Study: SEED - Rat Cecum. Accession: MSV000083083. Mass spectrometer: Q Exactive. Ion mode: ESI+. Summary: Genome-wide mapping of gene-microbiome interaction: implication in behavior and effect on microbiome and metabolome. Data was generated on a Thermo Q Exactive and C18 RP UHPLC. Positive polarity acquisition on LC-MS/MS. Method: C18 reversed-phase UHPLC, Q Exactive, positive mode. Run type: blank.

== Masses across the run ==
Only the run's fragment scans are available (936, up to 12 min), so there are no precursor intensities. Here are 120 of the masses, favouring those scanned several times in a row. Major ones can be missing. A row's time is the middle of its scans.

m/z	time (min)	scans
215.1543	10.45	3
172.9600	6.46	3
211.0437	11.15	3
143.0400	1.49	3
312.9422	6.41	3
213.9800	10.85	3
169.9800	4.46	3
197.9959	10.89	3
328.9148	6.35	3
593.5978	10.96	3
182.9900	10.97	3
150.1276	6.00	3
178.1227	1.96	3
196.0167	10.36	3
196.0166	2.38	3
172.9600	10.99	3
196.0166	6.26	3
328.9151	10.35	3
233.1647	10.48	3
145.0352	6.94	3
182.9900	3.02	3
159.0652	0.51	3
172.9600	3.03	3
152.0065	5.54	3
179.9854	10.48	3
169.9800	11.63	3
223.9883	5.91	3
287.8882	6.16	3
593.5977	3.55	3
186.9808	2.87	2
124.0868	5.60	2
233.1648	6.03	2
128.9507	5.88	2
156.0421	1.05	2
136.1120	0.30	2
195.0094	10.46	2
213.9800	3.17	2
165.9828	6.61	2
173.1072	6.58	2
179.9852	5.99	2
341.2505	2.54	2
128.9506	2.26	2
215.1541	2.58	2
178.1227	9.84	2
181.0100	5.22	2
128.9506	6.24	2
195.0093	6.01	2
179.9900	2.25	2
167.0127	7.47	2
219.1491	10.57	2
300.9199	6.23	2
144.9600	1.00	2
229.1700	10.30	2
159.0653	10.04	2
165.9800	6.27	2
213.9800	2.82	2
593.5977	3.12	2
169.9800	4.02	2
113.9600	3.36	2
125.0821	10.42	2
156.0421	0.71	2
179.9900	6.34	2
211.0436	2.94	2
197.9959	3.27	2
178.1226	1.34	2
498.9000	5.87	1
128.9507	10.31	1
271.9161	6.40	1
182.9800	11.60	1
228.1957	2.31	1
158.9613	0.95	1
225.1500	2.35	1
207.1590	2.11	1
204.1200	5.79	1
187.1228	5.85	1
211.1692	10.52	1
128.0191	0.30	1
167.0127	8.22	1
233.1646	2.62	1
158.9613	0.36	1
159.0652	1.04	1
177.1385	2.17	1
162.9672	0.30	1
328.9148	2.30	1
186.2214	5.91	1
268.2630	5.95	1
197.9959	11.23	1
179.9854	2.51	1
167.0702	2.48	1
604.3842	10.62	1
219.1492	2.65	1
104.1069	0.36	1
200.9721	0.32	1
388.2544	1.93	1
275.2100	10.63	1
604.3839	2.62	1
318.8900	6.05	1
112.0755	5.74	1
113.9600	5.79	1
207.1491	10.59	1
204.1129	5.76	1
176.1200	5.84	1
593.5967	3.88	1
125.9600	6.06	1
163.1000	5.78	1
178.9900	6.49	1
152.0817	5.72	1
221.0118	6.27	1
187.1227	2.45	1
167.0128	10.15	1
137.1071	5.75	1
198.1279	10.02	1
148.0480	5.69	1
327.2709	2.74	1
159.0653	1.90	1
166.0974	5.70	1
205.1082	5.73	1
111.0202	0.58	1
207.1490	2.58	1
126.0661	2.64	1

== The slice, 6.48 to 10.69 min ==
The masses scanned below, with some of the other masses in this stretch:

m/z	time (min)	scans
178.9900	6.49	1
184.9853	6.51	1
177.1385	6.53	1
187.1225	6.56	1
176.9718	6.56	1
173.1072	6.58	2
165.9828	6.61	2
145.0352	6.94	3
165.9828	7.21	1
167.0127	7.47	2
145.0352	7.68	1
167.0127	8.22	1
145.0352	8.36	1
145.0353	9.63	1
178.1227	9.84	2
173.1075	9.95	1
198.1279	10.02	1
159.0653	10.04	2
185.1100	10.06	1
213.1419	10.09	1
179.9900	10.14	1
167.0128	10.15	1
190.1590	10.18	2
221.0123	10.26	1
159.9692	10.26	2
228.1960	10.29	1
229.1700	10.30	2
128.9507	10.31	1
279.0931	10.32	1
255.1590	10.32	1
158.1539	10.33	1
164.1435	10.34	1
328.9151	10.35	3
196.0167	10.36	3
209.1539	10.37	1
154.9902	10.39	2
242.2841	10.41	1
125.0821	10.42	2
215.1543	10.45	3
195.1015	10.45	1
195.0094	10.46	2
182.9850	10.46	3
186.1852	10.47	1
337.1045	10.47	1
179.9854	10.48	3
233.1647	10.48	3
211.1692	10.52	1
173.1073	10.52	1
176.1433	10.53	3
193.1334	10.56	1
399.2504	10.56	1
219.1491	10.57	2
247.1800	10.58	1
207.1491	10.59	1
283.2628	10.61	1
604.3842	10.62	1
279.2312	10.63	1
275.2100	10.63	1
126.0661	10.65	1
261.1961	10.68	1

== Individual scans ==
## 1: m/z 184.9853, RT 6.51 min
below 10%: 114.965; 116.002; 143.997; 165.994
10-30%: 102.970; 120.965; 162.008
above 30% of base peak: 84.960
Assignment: Likely inorganic or metal-containing ion.

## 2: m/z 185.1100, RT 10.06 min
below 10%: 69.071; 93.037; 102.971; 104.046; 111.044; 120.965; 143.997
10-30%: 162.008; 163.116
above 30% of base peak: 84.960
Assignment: Likely inorganic or metal-containing ion. This scan alone may not settle the call.

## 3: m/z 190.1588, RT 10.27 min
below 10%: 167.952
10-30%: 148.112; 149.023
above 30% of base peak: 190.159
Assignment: Best ion formula, uncertain: C13H20N+.
Fragment ions: m/z 190.159 C13H20N+ (precursor); m/z 148.112 C10H14N+ (C3H6 lost)

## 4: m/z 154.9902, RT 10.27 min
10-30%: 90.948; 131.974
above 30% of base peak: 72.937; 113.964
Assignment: Likely inorganic or metal-containing ion.

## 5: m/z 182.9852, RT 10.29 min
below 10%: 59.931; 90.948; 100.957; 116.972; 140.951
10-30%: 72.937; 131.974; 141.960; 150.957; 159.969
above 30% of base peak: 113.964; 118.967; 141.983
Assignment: Likely inorganic or metal-containing ion.

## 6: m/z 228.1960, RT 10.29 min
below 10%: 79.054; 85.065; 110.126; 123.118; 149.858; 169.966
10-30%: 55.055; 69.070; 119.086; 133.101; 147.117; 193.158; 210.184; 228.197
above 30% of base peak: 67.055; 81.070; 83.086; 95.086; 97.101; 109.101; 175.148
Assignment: The ion is C13H26NO2+.
Fragment ions: m/z 228.197 C13H26NO2+ (precursor); m/z 210.184 C13H24NO+ (H2O lost); m/z 193.158 C13H21O+ (H2O + NH3 lost); m/z 175.148 C13H19+ (2 H2O + NH3 lost); m/z 147.117 C11H15+; m/z 133.101 C10H13+; m/z 123.118 C9H15+ (C4H11NO2 lost); m/z 119.086 C9H11+; m/z 109.101 C8H13+ (C5H13NO2 lost); m/z 97.101 C7H13+ (C6H13NO2 lost); m/z 95.086 C7H11+ (C6H15NO2 lost); m/z 85.065 C5H9O+ (C8H17NO lost); m/z 83.086 C6H11+ (C7H15NO2 lost); m/z 81.070 C6H9+ (C7H17NO2 lost); m/z 79.054 C6H7+; m/z 69.070 C5H9+ (C8H17NO2 lost); m/z 67.055 C5H7+ (C8H19NO2 lost); m/z 55.055 C4H7+ (C9H19NO2 lost)

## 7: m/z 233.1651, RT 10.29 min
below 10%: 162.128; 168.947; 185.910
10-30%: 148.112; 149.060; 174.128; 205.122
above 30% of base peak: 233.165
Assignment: The ion is C14H21N2O+. This scan alone may not settle the call.

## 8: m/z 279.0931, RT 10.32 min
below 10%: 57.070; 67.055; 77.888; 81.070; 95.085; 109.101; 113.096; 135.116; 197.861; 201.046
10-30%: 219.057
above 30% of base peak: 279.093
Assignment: The ion is C18H16OP+.

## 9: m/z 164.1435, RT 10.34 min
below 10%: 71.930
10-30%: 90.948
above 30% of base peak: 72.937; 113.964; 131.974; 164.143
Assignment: Likely inorganic or metal-containing ion.

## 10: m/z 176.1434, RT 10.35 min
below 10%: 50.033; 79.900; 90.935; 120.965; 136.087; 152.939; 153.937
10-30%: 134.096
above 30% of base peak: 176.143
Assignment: Best ion formula, uncertain: C12H18N+.
Fragment ions: m/z 176.143 C12H18N+ (precursor); m/z 134.096 C9H12N+ (C3H6 lost)

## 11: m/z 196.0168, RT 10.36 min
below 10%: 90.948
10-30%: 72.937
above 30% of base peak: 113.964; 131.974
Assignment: Likely inorganic or metal-containing ion.

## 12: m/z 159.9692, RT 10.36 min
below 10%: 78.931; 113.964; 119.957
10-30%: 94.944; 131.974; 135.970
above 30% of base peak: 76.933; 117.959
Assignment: Likely inorganic or metal-containing ion.

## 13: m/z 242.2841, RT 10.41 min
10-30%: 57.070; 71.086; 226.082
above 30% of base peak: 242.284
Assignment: The ion is C16H36N+. Likely class: Organonitrogen compounds.
Fragment ions: m/z 242.284 C16H36N+ (precursor); m/z 71.086 C5H11+ (C11H25N lost); m/z 57.070 C4H9+ (C12H27N lost)

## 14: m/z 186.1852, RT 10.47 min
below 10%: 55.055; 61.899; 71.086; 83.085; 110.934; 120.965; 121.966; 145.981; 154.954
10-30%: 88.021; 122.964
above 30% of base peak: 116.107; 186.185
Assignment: C11H24NO+; most likely C11H23NO as [M+H]+. No structure assigned.
Fragment ions: m/z 186.185 C11H24NO+ (precursor); m/z 116.107 C6H14NO+ (C5H10 lost); m/z 83.085 C6H11+ (C5H13NO lost); m/z 71.086 C5H11+ (C6H13NO lost); m/z 55.055 C4H7+ (C7H17NO lost)
Ranked candidates for C11H23NO [M+H]+: CCC(C)CNC(=O)C(C)C(C)C (in silico) 0.12; N-[(2S)-2-methylbutyl]hexanamide, CCCCCC(=O)NCC(C)CC 0.08; 3-methyl-N-(2-methylbutyl)pentanamide, CCC(C)CNC(=O)CC(C)CC 0.08; N-pentylhexanamide, CCCCCNC(=O)CCCCC 0.07; not listed 0.65

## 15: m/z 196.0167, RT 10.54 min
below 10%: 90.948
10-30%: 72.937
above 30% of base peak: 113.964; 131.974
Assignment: Likely inorganic or metal-containing ion.

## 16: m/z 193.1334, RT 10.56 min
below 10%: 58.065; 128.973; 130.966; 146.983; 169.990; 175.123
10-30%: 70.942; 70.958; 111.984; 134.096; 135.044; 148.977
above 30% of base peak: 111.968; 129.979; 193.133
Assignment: Best ion formula, uncertain: C11H17N2O+. This scan alone may not settle the call. Much of the strong signal is not assigned to this ion.

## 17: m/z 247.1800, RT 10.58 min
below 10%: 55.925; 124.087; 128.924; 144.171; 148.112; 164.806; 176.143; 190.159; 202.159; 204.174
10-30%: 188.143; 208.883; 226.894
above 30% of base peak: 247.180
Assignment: Best ion formula, uncertain: C15H23N2O+. This scan alone may not settle the call.

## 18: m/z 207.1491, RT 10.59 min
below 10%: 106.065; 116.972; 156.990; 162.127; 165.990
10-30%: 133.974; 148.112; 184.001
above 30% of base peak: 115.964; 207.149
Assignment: Best ion formula, uncertain: C12H19N2O+. This spectrum alone may not be enough to confirm it. Much of the strong signal is not assigned to this ion.

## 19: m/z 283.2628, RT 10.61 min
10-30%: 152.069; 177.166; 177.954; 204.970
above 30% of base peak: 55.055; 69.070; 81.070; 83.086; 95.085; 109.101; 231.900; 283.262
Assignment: The ion is C18H35O2+.
Fragment ions: m/z 283.262 C18H35O2+ (precursor); m/z 109.101 C8H13+ (C10H22O2 lost); m/z 95.085 C7H11+ (C11H24O2 lost); m/z 83.086 C6H11+; m/z 81.070 C6H9+; m/z 69.070 C5H9+; m/z 55.055 C4H7+
Ranked candidates for C18H34O2 [M+H]+: Octadecanolide, O=C1CCCCCCCCCCCCCCCCCO1 0.28; not listed 0.72

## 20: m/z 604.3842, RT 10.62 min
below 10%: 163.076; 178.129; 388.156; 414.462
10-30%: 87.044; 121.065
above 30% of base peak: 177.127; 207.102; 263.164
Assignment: Cc1cc(CCC(=O)OCCOCCOCCOC(=O)CCc2cc(C)c(O)c(C(C)(C)C)c2)cc(C(C)(C)C)c1O or a close isomer (C34H50O8, [M+NH4]+). Likely class: Benzene and substituted derivatives.
Fragment ions: m/z 263.164 C16H23O3+; m/z 207.102 C12H15O3+; m/z 177.127 C12H17O+; m/z 163.076 C10H11O2+; m/z 121.065 C8H9O+; m/z 87.044 C4H7O2+
Ranked candidates for C34H50O8 [M+NH4]+: Cc1cc(CCC(=O)OCCOCCOCCOC(=O)CCc2cc(C)c(O)c(C(C)(C)C)c2)cc(C(C)(C)C)c1O 0.42; not listed 0.58

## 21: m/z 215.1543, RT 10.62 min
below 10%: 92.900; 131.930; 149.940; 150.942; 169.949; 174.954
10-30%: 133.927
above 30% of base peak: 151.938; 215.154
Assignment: Likely inorganic or metal-containing ion.

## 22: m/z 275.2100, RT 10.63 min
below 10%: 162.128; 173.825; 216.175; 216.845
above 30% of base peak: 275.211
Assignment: Best ion formula, uncertain: C17H27N2O+. This scan alone may not settle the call.
Fragment ions: m/z 275.211 C17H27N2O+ (precursor); m/z 216.175 C15H22N+ (C2H5NO lost); m/z 162.128 C11H16N+ (C6H11NO lost)

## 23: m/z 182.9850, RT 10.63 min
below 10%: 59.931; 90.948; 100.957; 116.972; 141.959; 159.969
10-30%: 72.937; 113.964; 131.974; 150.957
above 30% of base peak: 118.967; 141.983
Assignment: Likely inorganic or metal-containing ion.

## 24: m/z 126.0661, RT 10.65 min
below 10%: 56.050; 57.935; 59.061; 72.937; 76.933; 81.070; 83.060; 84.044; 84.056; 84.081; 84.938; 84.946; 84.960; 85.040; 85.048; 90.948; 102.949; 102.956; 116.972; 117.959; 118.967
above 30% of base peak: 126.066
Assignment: The ion is C5H8N3O+.

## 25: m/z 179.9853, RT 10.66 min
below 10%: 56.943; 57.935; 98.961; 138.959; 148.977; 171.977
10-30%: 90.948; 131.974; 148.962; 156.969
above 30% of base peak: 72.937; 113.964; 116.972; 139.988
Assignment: Likely iron adduct ion: FeC5H6N3O+.

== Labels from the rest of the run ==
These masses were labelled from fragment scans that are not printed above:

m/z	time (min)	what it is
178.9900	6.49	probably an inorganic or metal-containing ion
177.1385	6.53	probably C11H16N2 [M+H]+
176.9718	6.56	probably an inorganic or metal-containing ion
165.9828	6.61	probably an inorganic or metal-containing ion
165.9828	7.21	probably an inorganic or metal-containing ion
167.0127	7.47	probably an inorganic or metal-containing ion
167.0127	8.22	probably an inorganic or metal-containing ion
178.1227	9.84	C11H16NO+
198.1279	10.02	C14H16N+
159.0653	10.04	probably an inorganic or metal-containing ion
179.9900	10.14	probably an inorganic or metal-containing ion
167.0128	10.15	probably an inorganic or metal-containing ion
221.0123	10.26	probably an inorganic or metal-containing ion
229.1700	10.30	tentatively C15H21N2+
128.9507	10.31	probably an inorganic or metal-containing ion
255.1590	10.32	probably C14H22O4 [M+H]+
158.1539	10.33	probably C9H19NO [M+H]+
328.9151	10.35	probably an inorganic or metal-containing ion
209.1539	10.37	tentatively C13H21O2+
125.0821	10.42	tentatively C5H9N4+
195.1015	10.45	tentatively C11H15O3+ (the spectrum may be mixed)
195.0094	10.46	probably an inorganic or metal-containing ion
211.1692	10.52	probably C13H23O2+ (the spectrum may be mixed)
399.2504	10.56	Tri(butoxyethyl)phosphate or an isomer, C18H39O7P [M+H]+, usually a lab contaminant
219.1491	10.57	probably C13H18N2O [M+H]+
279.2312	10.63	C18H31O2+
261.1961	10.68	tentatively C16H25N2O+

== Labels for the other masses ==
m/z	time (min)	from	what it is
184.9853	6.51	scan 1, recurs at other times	probably an inorganic or metal-containing ion (perhaps background, or a peak's tail)
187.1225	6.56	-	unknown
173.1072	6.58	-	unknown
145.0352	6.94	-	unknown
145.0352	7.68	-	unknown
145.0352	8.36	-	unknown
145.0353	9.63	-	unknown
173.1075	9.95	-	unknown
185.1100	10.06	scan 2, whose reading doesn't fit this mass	unknown
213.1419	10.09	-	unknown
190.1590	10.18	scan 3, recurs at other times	tentatively C13H20N+ (perhaps background, or a peak's tail)
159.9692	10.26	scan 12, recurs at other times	probably an inorganic or metal-containing ion (perhaps background, or a peak's tail)
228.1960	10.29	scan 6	C13H26NO2+
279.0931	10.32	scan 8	probably C18H16OP+
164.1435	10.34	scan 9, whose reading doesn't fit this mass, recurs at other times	unknown (perhaps background, or a peak's tail)
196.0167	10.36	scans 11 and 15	probably an inorganic or metal-containing ion
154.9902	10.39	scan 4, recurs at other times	probably an inorganic or metal-containing ion (perhaps background, or a peak's tail)
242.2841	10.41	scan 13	C16H36N+
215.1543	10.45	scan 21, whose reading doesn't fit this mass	unknown
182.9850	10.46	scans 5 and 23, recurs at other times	probably an inorganic or metal-containing ion (perhaps background, or a peak's tail)
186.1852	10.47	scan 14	probably C11H23NO [M+H]+
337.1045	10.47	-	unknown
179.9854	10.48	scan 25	probably an iron adduct ion
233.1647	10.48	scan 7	probably C14H21N2O+
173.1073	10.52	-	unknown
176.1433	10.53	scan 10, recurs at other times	tentatively C12H18N+ (perhaps background, or a peak's tail)
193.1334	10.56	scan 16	tentatively C11H17N2O+ (the spectrum may be mixed)
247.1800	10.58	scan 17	tentatively C15H23N2O+
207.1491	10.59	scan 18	tentatively C12H19N2O+ (the spectrum may be mixed)
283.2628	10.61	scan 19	C18H35O2+
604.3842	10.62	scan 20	Cc1cc(CCC(=O)OCCOCCOCCOC(=O)CCc2cc(C)c(O)c(C(C)(C)C)c2)cc(C(C)(C)C)c1O or an isomer, C34H50O8 [M+NH4]+, usually a lab contaminant
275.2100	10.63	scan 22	tentatively C17H27N2O+
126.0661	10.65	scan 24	probably C5H8N3O+